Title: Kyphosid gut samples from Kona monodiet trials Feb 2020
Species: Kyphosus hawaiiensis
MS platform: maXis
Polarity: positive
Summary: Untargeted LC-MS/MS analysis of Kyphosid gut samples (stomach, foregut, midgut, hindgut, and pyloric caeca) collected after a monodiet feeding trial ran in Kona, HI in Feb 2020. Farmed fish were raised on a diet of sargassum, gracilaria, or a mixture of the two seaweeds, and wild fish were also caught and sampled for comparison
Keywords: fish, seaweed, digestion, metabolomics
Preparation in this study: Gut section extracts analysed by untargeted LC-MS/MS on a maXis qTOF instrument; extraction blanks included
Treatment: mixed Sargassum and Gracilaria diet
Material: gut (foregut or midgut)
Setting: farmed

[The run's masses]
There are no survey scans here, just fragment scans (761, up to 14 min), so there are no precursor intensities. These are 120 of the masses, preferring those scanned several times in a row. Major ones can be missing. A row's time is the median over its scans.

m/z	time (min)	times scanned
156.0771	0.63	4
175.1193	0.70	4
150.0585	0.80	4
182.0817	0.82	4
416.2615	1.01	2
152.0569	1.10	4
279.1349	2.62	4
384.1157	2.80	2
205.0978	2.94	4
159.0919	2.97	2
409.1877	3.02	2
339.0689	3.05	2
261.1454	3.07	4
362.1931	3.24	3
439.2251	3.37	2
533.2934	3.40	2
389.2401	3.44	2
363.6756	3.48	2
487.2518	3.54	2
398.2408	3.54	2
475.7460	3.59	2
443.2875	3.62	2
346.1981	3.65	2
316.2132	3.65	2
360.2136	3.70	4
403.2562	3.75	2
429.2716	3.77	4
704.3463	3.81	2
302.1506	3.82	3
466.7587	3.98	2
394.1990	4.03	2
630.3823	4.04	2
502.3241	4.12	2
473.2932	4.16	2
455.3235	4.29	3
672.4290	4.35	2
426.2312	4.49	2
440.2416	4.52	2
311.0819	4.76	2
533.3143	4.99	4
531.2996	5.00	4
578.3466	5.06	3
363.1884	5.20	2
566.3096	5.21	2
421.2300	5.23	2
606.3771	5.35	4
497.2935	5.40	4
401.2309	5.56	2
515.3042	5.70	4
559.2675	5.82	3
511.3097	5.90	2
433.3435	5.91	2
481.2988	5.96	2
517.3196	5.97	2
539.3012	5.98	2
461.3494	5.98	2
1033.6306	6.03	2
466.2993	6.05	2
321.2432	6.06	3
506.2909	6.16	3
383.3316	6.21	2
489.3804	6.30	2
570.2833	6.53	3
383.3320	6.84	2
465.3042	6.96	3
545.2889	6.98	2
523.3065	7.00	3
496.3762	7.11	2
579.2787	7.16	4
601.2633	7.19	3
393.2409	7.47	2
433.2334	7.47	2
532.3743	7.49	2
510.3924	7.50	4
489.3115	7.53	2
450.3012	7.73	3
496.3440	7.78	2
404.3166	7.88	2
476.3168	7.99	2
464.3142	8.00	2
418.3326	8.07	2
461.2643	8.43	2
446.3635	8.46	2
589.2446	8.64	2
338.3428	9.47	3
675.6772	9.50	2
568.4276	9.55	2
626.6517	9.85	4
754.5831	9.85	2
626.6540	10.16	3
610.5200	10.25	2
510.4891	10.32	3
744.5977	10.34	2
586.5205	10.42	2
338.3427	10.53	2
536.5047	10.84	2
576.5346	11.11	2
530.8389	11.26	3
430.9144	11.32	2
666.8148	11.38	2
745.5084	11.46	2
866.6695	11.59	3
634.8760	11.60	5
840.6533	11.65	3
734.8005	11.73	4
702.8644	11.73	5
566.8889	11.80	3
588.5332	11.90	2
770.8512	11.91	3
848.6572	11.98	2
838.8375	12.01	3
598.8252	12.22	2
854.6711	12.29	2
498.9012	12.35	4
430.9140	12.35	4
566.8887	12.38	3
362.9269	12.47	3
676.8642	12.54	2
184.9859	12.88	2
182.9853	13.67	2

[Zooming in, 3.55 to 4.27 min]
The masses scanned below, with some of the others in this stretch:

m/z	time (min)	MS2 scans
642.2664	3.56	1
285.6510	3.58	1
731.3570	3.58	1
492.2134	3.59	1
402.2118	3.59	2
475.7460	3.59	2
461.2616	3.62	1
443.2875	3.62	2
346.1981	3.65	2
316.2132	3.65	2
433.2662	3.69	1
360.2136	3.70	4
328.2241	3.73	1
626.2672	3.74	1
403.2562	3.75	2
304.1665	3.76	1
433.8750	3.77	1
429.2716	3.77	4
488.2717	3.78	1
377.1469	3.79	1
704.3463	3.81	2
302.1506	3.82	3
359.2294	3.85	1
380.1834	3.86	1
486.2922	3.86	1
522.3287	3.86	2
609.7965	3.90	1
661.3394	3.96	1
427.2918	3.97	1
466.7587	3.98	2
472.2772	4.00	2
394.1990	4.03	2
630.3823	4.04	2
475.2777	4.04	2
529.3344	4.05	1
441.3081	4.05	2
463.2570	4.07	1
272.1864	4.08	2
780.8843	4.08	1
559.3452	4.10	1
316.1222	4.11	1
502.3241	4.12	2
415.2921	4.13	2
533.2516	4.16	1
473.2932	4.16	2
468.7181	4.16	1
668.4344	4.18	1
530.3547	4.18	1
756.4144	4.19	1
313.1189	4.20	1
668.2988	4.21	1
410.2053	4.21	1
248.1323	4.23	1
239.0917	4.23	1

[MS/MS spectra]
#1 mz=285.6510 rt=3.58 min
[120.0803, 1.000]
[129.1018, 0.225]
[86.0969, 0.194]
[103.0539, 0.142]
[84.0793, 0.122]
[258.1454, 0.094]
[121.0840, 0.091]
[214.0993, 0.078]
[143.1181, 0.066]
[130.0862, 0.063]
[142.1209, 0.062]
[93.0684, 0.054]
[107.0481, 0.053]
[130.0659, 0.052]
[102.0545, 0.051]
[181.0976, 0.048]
Not annotated.

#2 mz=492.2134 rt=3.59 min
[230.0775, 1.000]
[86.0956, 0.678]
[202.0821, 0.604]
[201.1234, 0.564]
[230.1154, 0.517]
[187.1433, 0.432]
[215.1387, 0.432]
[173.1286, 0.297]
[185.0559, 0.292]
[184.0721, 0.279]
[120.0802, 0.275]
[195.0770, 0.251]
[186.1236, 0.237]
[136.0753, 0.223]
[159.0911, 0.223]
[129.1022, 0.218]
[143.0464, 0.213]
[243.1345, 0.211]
Low-mass fragments fit 159.0911 C10H11N2+, 129.1022 C6H13N2O+, 120.0802 C8H10N+, 86.0956 C5H12N+. Often a marker: 159.0911 (tryptophan immonium), 120.0802 (phenylalanine immonium); isomers are possible. Tentative formulas, best first: C27H30N3O6+ 0.24.

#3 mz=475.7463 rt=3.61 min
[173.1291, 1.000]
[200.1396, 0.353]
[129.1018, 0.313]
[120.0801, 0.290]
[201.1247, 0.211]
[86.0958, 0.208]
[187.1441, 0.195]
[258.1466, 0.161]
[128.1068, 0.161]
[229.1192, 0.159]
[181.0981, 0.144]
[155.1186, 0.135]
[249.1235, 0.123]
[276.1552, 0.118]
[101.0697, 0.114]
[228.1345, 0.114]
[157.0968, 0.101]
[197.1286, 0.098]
Low-mass fragments fit 155.1186 C8H15N2O+, 120.0801 C8H10N+, 86.0958 C5H12N+. Often a marker: 120.0801 (phenylalanine immonium), 86.0958 (leucine or isoleucine immonium); isomers are possible.

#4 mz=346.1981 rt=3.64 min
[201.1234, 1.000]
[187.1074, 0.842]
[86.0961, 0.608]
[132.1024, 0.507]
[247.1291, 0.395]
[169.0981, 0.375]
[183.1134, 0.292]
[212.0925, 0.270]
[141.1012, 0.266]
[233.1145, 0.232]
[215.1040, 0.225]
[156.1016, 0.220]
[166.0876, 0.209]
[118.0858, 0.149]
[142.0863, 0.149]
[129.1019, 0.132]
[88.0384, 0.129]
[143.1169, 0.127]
Likely formula C15H27N3O6 ([M+H]+, ion C15H28N3O6+).
Structure candidates for C15H27N3O6 [M+H]+, most likely first: 11% Val-Asp-Leu, CC(C)CC(NC(=O)C(CC(=O)O)NC(=O)C(N)C(C)C)C(=O)O | 89% none of these
Assigned peaks: 86.0961: C5H12N+ | 88.0384: C3H6NO2+ | 118.0858: C5H12NO2+ | 129.1019: C6H13N2O+ | 132.1024: C6H14NO2+ | 141.1012: C7H13N2O+ | 142.0863: C7H12NO2+ | 143.1169: C7H15N2O+ | 156.1016: C8H14NO2+ | 183.1134: C9H15N2O2+ | 187.1074: C8H15N2O3+ | 201.1234: C9H17N2O3+ | 212.0925: C10H14NO4+ | 215.1040: C12H13N3O+• | 233.1145: C12H15N3O2+• | 247.1291: C10H19N2O5+

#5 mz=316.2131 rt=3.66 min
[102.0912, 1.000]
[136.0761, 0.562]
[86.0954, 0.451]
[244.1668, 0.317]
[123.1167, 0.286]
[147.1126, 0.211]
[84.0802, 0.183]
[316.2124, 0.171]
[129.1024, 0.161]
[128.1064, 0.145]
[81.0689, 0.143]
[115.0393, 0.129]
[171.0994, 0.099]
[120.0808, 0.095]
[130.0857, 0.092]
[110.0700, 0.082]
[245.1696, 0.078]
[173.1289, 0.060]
Likely formula C16H29NO5 ([M+H]+, ion C16H30NO5+). A better scan would help confirm this.
Structure candidates for C16H29NO5 [M+H]+, most likely first: 9% COC(=O)CCC(=O)OCCN1C(C)(C)CC(O)CC1(C)C | 3% CC1(C)CC(OC(=O)CCCC(=O)O)CC(C)(C)N1CCO (in silico) | 88% none of these
Assigned peaks: 81.0689: C6H9+ | 84.0802: C5H10N+ | 86.0954: C5H12N+ | 102.0912: C5H12NO+ | 115.0393: C5H7O3+ | 120.0808: C8H10N+ | 123.1167: C9H15+ | 128.1064: C7H14NO+ | 130.0857: C6H12NO2+ | 136.0761: C8H10NO+ | 316.2124: C16H30NO5+ (precursor)

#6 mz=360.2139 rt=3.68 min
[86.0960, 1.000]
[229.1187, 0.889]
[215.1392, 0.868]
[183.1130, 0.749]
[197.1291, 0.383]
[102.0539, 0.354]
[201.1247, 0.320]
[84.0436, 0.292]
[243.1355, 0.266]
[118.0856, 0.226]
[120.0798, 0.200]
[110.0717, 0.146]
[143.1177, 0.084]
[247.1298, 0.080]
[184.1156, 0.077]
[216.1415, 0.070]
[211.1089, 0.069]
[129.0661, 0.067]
Likely formula C16H29N3O6 ([M+H]+, ion C16H30N3O6+).
Assigned peaks: 84.0436: C4H6NO+ | 86.0960: C5H12N+ | 102.0539: C4H8NO2+ | 110.0717: C5H8N3+ | 118.0856: C5H12NO2+ | 120.0798: C8H10N+ | 129.0661: C5H9N2O2+ | 143.1177: C7H15N2O+ | 183.1130: C9H15N2O2+ | 197.1291: C10H17N2O2+ | 215.1392: C10H19N2O3+ | 229.1187: C10H17N2O4+ | 243.1355: C14H17N3O+• | 247.1298: C10H19N2O5+

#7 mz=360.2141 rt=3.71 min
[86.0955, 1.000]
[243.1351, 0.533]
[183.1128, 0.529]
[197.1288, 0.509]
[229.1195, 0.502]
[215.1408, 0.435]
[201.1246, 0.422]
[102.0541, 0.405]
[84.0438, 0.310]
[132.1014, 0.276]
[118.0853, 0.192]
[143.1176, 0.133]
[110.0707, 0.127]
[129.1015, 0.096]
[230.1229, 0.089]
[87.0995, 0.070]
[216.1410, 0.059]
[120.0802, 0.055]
[M+H]+ of C16H29N3O6; a weak lead is Ile-Glu-Val, CCC(C)C(N)C(=O)NC(CCC(=O)O)C(=O)NC(C(=O)O)C(C)C or something close to it.
Structure candidates for C16H29N3O6 [M+H]+, most likely first: 43% Ile-Glu-Val, CCC(C)C(N)C(=O)NC(CCC(=O)O)C(=O)NC(C(=O)O)C(C)C | 9% Leu-Glu-Val, CC(C)CC(N)C(=O)NC(CCC(=O)O)C(=O)NC(C(=O)O)C(C)C | 48% none of these
Assigned peaks: 84.0438: C4H6NO+ | 86.0955: C5H12N+ | 102.0541: C4H8NO2+ | 110.0707: C5H8N3+ | 118.0853: C5H12NO2+ | 120.0802: C8H10N+ | 129.1015: C6H13N2O+ | 132.1014: C6H14NO2+ | 143.1176: C7H15N2O+ | 183.1128: C9H15N2O2+ | 197.1288: C10H17N2O2+ | 215.1408: C13H17N3+• | 243.1351: C14H17N3O+•

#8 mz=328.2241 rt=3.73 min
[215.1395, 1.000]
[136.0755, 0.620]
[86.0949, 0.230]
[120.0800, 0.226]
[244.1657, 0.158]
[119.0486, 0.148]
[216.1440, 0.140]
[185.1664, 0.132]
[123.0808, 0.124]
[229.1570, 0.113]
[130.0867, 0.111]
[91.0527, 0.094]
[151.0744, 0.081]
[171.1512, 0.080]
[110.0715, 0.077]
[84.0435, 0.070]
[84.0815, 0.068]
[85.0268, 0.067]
Likely formula C16H29N3O4 ([M+H]+, ion C16H30N3O4+).
Assigned peaks: 84.0435: C4H6NO+ | 84.0815: C5H10N+ | 110.0715: C5H8N3+ | 119.0486: C8H7O+ | 120.0800: C8H10N+ | 123.0808: C8H11O+ | 130.0867: C6H12NO2+ | 136.0755: C8H10NO+ | 151.0744: C9H11O2+ | 215.1395: C10H19N2O3+ | 229.1570: C14H19N3+• | 244.1657: C11H22N3O3+

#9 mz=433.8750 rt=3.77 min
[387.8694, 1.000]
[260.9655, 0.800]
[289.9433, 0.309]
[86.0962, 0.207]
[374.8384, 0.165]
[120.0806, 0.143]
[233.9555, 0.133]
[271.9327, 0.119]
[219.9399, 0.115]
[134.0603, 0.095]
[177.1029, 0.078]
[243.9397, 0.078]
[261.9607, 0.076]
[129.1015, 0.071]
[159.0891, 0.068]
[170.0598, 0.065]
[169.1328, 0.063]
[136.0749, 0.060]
The ion is C14H10BrClNO2S3+.
Assigned peaks: 134.0603: C8H8NO+ | 170.0598: C11H8NO+ | 233.9555: C10H5BrNO+ | 271.9327: C10H9BrS2+• | 374.8384: C12H5BrClOS3+ | 387.8694: C13H8BrClNS3+

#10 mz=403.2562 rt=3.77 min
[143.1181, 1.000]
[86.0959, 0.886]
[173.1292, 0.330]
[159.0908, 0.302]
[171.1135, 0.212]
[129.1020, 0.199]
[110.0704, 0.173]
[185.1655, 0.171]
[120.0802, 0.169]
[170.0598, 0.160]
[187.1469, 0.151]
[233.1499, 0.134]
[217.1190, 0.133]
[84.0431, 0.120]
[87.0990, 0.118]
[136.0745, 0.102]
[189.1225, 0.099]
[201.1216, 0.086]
Likely formula C18H34N4O6 ([M+H]+, ion C18H35N4O6+).
Assigned peaks: 86.0959: C5H12N+ | 110.0704: C5H8N3+ | 120.0802: C8H10N+ | 129.1020: C6H13N2O+ | 136.0745: C6H8N4+• | 143.1181: C7H15N2O+ | 159.0908: C10H11N2+ | 170.0598: C11H8NO+ | 171.1135: C8H15N2O2+ | 173.1292: C8H17N2O2+ | 185.1655: C10H21N2O+ | 189.1225: C8H17N2O3+ | 217.1190: C9H17N2O4+ | 233.1499: C10H21N2O4+

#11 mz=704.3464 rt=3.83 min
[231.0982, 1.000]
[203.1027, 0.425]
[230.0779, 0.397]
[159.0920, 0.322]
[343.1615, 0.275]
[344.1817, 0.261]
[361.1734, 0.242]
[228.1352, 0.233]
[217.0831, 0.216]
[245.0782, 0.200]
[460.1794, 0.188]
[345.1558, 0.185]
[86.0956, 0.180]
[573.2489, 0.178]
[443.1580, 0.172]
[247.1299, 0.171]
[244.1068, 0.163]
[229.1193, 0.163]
Low-mass fragments fit 159.0920 C10H11N2+, 86.0956 C5H12N+. Often a marker: 159.0920 (tryptophan immonium), 86.0956 (leucine or isoleucine immonium); isomers are possible.

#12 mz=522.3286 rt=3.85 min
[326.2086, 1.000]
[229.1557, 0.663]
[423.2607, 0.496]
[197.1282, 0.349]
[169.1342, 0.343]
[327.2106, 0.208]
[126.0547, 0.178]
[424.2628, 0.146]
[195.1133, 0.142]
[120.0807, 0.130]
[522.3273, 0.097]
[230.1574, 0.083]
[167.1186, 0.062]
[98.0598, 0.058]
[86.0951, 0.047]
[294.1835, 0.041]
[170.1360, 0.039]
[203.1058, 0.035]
Likely formula C26H43N5O6 ([M+H]+, ion C26H44N5O6+).
Assigned peaks: 98.0598: C5H8NO+ | 120.0807: C8H10N+ | 126.0547: C6H8NO2+ | 167.1186: C9H15N2O+ | 169.1342: C9H17N2O+ | 195.1133: C10H15N2O2+ | 197.1282: C10H17N2O2+ | 229.1557: C11H21N2O3+ | 423.2607: C21H35N4O5+ | 522.3273: C26H44N5O6+ (precursor)

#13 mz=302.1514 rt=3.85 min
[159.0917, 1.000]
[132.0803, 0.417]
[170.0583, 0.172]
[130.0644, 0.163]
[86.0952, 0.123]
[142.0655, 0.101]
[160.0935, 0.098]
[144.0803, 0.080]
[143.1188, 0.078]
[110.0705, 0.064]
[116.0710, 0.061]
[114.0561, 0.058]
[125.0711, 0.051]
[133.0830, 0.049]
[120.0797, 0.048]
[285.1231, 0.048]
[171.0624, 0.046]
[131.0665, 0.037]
Likely trp-pro, NC(Cc1c[nH]c2ccccc12)C(=O)N1CCCC1C(=O)O or a close isomer (C16H19N3O3, [M+H]+).
Assigned peaks: 110.0705: C5H8N3+ | 116.0710: C5H10NO2+ | 120.0797: C8H10N+ | 125.0711: C6H9N2O+ | 130.0644: C9H8N+ | 132.0803: C9H10N+ | 142.0655: C10H8N+ | 143.1188: C7H15N2O+ | 144.0803: C10H10N+ | 159.0917: C10H11N2+ | 285.1231: C16H17N2O3+

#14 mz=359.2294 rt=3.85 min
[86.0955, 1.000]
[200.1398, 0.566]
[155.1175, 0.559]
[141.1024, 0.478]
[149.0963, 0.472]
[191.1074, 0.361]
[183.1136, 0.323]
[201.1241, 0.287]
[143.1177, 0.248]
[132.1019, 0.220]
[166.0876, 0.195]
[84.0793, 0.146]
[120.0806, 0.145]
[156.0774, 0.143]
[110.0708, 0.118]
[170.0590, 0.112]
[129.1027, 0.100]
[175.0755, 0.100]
Likely formula C16H30N4O5 ([M+H]+, ion C16H31N4O5+).
Assigned peaks: 86.0955: C5H12N+ | 110.0708: C5H8N3+ | 120.0806: C8H10N+ | 129.1027: C6H13N2O+ | 132.1019: C6H14NO2+ | 141.1024: C7H13N2O+ | 143.1177: C7H15N2O+ | 149.0963: C10H13O+ | 155.1175: C8H15N2O+ | 156.0774: C6H10N3O2+ | 170.0590: C11H8NO+ | 175.0755: C11H11O2+ | 183.1136: C9H15N2O2+ | 191.1074: C12H15O2+ | 200.1398: C9H18N3O2+ | 201.1241: C9H17N2O3+

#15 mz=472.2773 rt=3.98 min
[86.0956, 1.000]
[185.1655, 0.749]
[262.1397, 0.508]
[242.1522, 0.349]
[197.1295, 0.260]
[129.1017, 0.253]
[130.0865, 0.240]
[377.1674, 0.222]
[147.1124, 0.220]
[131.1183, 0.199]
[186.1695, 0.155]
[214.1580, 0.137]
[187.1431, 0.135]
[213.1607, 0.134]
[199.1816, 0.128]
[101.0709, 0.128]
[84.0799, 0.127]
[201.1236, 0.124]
Low-mass fragments fit 147.1124 C6H15N2O2+, 131.1183 C6H15N2O+, 130.0865 C6H12NO2+, 101.0709 C4H9N2O+, 86.0956 C5H12N+, 84.0799 C5H10N+. Often a marker: 86.0956 (leucine or isoleucine immonium); isomers are possible.

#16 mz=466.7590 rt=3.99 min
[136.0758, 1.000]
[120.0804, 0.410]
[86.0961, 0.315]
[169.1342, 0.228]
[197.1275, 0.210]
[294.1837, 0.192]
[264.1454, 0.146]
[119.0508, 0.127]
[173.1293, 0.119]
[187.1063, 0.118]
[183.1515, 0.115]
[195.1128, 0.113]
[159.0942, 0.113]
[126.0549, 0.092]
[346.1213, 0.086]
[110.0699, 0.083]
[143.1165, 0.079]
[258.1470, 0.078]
Low-mass fragments fit 169.1342 C9H17N2O+, 136.0758 C8H10NO+, 126.0549 C6H8NO2+, 120.0804 C8H10N+, 86.0961 C5H12N+. Often a marker: 136.0758 (tyrosine immonium), 120.0804 (phenylalanine immonium); isomers are possible.

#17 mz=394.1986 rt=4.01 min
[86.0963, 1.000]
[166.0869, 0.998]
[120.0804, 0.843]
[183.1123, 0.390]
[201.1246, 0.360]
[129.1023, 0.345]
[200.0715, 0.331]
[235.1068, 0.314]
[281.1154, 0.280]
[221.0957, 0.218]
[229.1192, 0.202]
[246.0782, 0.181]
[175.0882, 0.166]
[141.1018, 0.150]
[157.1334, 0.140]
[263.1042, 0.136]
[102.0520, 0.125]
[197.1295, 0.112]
Likely formula C19H27N3O6 ([M+H]+, ion C19H28N3O6+).
Assigned peaks: 86.0963: C5H12N+ | 120.0804: C8H10N+ | 129.1023: C6H13N2O+ | 141.1018: C7H13N2O+ | 157.1334: C8H17N2O+ | 166.0869: C9H12NO2+ | 183.1123: C9H15N2O2+ | 200.0715: C12H10NO2+ | 221.0957: C16H13O+ | 229.1192: C10H17N2O4+ | 235.1068: C12H15N2O3+ | 246.0782: C16H10N2O+• | 263.1042: C16H13N3O+• | 281.1154: C16H15N3O2+•

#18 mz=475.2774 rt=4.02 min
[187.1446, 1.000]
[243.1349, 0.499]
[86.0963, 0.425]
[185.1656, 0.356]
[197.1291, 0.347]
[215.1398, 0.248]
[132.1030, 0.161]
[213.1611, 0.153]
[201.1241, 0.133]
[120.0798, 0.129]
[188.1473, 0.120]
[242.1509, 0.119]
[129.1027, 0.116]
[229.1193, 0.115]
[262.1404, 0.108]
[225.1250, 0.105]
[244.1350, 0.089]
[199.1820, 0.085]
Likely formula C21H38N4O8 ([M+H]+, ion C21H39N4O8+).
Assigned peaks: 86.0963: C5H12N+ | 120.0798: C8H10N+ | 129.1027: C6H13N2O+ | 185.1656: C10H21N2O+ | 187.1446: C9H19N2O2+ | 197.1291: C10H17N2O2+ | 201.1241: C9H17N2O3+ | 215.1398: C10H19N2O3+ | 225.1250: C14H15N3+• | 229.1193: C10H17N2O4+ | 243.1349: C11H19N2O4+ | 262.1404: C10H20N3O5+

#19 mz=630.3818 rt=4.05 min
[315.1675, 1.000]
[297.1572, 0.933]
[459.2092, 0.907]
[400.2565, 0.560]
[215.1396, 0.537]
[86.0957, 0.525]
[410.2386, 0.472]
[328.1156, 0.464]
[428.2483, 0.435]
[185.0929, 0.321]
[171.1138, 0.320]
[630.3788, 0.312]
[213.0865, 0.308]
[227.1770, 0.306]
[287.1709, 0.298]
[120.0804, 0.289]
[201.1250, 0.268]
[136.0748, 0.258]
Likely formula C28H51N7O9 ([M+H]+, ion C28H52N7O9+).
Assigned peaks: 86.0957: C5H12N+ | 120.0804: C8H10N+ | 136.0748: C8H10NO+ | 185.0929: C8H13N2O3+ | 201.1250: C12H15N3+• | 213.0865: C9H13N2O4+ | 215.1396: C10H19N2O3+ | 287.1709: C12H23N4O4+ | 328.1156: C14H14N7O3+ | 459.2092: C19H31N4O9+ | 630.3788: C28H52N7O9+ (precursor)

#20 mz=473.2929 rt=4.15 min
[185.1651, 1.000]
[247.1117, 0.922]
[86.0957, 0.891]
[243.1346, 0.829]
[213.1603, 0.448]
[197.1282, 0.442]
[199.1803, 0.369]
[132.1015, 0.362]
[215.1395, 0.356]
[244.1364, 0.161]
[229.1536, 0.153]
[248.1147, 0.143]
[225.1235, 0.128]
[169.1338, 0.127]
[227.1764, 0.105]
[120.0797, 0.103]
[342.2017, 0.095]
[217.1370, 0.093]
Low-mass fragments fit 169.1338 C9H17N2O+, 86.0957 C5H12N+. Often a marker: 86.0957 (leucine or isoleucine immonium); isomers are possible.

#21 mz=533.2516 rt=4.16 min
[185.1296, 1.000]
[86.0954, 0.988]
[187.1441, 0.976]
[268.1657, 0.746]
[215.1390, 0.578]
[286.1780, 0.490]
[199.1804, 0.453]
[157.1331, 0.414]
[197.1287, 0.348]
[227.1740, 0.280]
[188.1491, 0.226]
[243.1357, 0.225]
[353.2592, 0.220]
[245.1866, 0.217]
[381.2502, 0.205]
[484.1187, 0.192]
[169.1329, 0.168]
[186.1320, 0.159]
Unknown.

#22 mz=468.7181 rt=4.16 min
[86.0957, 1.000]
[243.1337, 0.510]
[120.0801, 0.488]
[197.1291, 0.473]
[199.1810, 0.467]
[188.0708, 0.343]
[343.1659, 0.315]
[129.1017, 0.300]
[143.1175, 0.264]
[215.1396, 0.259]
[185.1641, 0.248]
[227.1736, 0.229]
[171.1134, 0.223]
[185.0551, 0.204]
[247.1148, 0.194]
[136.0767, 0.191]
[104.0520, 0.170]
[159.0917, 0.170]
Low-mass fragments fit 159.0917 C10H11N2+, 120.0801 C8H10N+, 86.0957 C5H12N+. Often a marker: 159.0917 (tryptophan immonium), 120.0801 (phenylalanine immonium), 86.0957 (leucine or isoleucine immonium); isomers are possible.

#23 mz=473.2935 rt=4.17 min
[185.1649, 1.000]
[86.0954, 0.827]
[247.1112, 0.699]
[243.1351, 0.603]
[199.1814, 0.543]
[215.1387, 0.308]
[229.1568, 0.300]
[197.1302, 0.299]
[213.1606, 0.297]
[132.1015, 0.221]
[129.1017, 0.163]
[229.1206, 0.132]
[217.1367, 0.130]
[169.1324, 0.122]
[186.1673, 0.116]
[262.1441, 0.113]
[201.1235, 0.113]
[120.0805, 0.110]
Low-mass fragments fit 120.0805 C8H10N+.

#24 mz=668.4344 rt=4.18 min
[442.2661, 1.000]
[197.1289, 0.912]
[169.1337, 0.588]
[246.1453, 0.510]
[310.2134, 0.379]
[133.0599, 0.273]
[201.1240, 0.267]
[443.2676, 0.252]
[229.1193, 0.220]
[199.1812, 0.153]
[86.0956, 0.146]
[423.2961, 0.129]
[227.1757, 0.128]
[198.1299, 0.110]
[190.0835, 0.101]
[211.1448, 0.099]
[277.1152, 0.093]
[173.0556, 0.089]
Likely formula C32H57N7O8 ([M+H]+, ion C32H58N7O8+). A better scan would help confirm this.
Assigned peaks: 86.0956: C5H12N+ | 133.0599: C4H9N2O3+ | 169.1337: C9H17N2O+ | 173.0556: C6H9N2O4+ | 190.0835: C7H8N7+ | 197.1289: C10H17N2O2+ | 199.1812: C11H23N2O+ | 201.1240: C9H17N2O3+ | 211.1448: C11H19N2O2+ | 227.1757: C12H23N2O2+ | 310.2134: C16H28N3O3+ | 442.2661: C20H36N5O6+

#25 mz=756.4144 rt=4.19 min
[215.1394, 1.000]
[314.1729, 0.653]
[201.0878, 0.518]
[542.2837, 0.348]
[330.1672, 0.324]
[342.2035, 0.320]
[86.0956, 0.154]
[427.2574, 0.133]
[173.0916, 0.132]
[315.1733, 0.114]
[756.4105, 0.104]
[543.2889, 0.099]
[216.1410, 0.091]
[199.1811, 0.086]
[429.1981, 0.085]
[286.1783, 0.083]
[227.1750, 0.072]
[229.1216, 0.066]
Low-mass fragments fit 173.0916 C7H13N2O3+, 86.0956 C5H12N+. Often a marker: 86.0956 (leucine or isoleucine immonium); isomers are possible.

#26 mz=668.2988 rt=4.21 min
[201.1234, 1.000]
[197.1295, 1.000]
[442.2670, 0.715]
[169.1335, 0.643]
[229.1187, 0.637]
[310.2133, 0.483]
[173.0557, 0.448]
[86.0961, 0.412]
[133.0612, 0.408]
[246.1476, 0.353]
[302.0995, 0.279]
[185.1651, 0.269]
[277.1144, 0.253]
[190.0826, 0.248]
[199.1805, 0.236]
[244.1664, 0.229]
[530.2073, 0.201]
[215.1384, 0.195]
Low-mass fragments fit 173.0557 C6H9N2O4+, 86.0961 C5H12N+. Often a marker: 86.0961 (leucine or isoleucine immonium); isomers are possible.

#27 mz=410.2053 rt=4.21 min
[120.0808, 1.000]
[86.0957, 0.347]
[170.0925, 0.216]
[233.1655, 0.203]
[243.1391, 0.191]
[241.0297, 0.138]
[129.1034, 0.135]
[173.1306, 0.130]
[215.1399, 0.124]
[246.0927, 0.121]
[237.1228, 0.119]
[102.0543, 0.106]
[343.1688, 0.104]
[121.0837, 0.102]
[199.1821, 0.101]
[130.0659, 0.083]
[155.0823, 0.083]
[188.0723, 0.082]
Low-mass fragments fit 130.0659 C9H8N+, 120.0808 C8H10N+, 102.0543 C4H8NO2+, 86.0957 C5H12N+. Often a marker: 120.0808 (phenylalanine immonium), 86.0957 (leucine or isoleucine immonium); isomers are possible.

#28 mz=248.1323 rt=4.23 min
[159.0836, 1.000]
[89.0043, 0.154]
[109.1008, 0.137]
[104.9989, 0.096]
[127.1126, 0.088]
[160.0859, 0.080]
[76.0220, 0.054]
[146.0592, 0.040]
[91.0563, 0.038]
Low-mass fragments fit 109.1008 C8H13+. Tentative formulas, best first: C11H22NO3S+ 0.50.

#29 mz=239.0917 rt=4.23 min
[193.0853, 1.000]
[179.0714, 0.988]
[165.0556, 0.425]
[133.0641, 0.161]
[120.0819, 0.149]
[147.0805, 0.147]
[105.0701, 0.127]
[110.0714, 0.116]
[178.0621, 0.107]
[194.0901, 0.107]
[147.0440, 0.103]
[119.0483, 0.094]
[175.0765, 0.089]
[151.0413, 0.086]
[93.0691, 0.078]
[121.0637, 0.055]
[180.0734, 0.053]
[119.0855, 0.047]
Mass differences fit CH2O2 to 193.0853. Low-mass fragments fit 105.0701 C8H9+, 93.0691 C7H9+.

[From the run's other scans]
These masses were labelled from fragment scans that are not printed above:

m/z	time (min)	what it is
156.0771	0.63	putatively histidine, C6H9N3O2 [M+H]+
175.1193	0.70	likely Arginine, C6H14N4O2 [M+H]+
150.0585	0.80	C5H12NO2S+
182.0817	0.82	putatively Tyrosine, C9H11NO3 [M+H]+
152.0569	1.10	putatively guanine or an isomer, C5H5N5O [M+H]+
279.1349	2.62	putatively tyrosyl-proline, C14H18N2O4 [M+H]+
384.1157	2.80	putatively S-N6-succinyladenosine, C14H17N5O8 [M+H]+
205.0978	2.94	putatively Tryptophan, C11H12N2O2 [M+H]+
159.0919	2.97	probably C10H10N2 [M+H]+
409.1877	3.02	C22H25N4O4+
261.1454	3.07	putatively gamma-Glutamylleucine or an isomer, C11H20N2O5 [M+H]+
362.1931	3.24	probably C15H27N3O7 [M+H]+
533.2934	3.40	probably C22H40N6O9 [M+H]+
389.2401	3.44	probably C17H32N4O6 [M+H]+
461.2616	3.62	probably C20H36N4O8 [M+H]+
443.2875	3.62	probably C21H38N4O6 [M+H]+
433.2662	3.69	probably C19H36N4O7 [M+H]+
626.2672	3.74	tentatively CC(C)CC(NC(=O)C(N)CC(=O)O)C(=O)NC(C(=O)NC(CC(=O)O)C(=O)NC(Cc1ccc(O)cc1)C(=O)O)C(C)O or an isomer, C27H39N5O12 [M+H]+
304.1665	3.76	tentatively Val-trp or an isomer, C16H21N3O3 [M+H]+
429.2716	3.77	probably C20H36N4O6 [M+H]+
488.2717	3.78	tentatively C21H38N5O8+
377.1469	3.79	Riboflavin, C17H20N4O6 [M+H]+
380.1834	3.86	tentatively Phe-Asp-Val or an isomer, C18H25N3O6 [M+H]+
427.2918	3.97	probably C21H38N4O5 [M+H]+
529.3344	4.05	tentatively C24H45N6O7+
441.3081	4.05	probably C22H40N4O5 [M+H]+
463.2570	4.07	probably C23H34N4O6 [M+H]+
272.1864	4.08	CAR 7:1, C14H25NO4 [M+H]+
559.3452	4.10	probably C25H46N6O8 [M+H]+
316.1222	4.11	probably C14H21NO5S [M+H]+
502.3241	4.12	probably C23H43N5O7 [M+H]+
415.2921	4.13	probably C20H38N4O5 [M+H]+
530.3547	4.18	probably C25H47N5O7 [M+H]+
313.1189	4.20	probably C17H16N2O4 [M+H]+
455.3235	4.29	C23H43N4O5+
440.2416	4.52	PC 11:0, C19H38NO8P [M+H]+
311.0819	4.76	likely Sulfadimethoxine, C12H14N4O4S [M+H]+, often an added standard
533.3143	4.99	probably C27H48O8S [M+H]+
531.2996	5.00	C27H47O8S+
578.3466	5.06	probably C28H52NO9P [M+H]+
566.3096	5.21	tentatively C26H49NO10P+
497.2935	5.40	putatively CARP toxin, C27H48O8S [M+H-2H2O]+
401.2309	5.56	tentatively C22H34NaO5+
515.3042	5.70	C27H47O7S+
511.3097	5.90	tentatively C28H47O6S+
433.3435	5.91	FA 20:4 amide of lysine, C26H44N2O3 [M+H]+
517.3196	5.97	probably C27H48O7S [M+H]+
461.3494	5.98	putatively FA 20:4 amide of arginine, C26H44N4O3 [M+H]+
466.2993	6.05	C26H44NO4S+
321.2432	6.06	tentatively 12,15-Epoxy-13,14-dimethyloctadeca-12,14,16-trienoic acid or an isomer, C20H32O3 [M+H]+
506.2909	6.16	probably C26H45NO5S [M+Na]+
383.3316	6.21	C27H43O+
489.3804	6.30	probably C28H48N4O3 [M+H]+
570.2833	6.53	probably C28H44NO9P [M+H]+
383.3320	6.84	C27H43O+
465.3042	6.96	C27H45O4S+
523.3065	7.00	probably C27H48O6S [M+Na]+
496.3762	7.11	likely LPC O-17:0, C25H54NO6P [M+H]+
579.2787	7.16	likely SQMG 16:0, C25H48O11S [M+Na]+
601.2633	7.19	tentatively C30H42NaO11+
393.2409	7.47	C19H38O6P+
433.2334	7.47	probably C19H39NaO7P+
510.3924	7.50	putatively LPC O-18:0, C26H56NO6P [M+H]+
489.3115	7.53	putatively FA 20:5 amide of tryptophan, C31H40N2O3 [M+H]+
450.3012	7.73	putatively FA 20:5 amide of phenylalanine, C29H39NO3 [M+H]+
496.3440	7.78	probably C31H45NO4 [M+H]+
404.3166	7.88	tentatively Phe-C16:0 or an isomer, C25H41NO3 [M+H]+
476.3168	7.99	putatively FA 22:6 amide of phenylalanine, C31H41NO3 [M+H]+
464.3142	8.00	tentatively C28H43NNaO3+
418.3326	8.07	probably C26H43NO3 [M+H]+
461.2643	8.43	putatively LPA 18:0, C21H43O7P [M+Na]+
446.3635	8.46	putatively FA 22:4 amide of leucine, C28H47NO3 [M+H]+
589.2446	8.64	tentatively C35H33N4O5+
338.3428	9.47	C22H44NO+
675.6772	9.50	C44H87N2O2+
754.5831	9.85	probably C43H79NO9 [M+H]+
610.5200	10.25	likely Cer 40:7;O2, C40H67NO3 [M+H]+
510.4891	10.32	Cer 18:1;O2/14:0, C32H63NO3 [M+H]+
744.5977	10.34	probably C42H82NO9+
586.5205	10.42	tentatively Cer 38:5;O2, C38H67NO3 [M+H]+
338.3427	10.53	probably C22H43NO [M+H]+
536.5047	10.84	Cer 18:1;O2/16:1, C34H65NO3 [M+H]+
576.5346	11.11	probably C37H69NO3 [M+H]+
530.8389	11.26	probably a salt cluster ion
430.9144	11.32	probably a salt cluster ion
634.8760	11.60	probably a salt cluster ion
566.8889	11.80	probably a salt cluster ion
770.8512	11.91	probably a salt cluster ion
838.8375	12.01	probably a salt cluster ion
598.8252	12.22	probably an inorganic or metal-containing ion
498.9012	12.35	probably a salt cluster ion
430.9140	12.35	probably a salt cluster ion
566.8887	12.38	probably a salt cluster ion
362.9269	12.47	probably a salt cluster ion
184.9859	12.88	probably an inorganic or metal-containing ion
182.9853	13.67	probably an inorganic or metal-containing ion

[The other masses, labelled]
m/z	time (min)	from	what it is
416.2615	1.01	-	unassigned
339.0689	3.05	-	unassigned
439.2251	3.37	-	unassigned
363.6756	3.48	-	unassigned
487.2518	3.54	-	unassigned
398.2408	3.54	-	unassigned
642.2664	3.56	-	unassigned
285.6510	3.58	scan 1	unassigned
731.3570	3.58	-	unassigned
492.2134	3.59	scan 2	unassigned
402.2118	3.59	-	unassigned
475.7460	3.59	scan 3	unassigned
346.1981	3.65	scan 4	probably C15H27N3O6 [M+H]+
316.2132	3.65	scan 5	probably C16H29NO5 [M+H]+
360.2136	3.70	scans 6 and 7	tentatively Ile-Glu-Val or an isomer, C16H29N3O6 [M+H]+
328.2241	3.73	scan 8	probably C16H29N3O4 [M+H]+
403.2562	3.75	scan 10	probably C18H34N4O6 [M+H]+
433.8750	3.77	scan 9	C14H10BrClNO2S3+
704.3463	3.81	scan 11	unassigned
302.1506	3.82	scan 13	likely trp-pro or an isomer, C16H19N3O3 [M+H]+
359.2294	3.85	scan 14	probably C16H30N4O5 [M+H]+
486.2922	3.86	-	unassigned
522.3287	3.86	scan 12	probably C26H43N5O6 [M+H]+
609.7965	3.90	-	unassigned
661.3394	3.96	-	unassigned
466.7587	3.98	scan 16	unassigned
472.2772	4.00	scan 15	unassigned
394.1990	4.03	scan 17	probably C19H27N3O6 [M+H]+
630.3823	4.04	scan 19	probably C28H51N7O9 [M+H]+
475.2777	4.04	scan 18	probably C21H38N4O8 [M+H]+
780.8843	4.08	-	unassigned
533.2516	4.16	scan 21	unassigned
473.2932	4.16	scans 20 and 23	unassigned
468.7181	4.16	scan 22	unassigned
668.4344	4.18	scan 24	probably C32H57N7O8 [M+H]+
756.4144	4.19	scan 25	unassigned
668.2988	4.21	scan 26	unassigned
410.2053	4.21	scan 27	unassigned
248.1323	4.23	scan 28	unassigned
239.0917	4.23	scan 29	unassigned
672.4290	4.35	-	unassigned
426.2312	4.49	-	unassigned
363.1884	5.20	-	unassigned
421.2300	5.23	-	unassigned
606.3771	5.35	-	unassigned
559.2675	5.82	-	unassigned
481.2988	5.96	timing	probably [M+H-2H2O]+ of the molecule that gives 517.3196 (C27H48O7S)
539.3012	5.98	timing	probably [M+Na]+ of the molecule that gives 517.3196 (C27H48O7S)
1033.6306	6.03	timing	probably [2M+H]+ of the molecule that gives 517.3196 (C27H48O7S)
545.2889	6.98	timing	probably [M+2Na-H]+ of the molecule that gives 523.3065 (C27H48O6S)
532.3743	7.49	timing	probably [M+Na]+ of the molecule that gives 510.3924 (putatively LPC O-18:0)
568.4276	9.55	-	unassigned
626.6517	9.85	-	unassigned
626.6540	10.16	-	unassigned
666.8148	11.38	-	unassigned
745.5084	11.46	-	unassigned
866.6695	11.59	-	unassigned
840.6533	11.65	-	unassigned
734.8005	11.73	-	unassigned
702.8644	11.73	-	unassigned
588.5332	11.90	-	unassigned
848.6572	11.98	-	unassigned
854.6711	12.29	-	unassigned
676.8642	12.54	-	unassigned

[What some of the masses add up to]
- At 5.97 min, 4 masses probably come from one molecule, C27H48O7S: 517.3196 [M+H]+, 539.3012 [M+Na]+, 481.2988 [M+H-2H2O]+ and 1033.6306 [2M+H]+.
- At 7.00 min, 2 masses probably come from one molecule, C27H48O6S: 523.3065 [M+Na]+ and 545.2889 [M+2Na-H]+.
- At 7.50 min, 2 masses probably come from one molecule, putatively LPC O-18:0 (C26H56NO6P): 510.3924 [M+H]+ and 532.3743 [M+Na]+.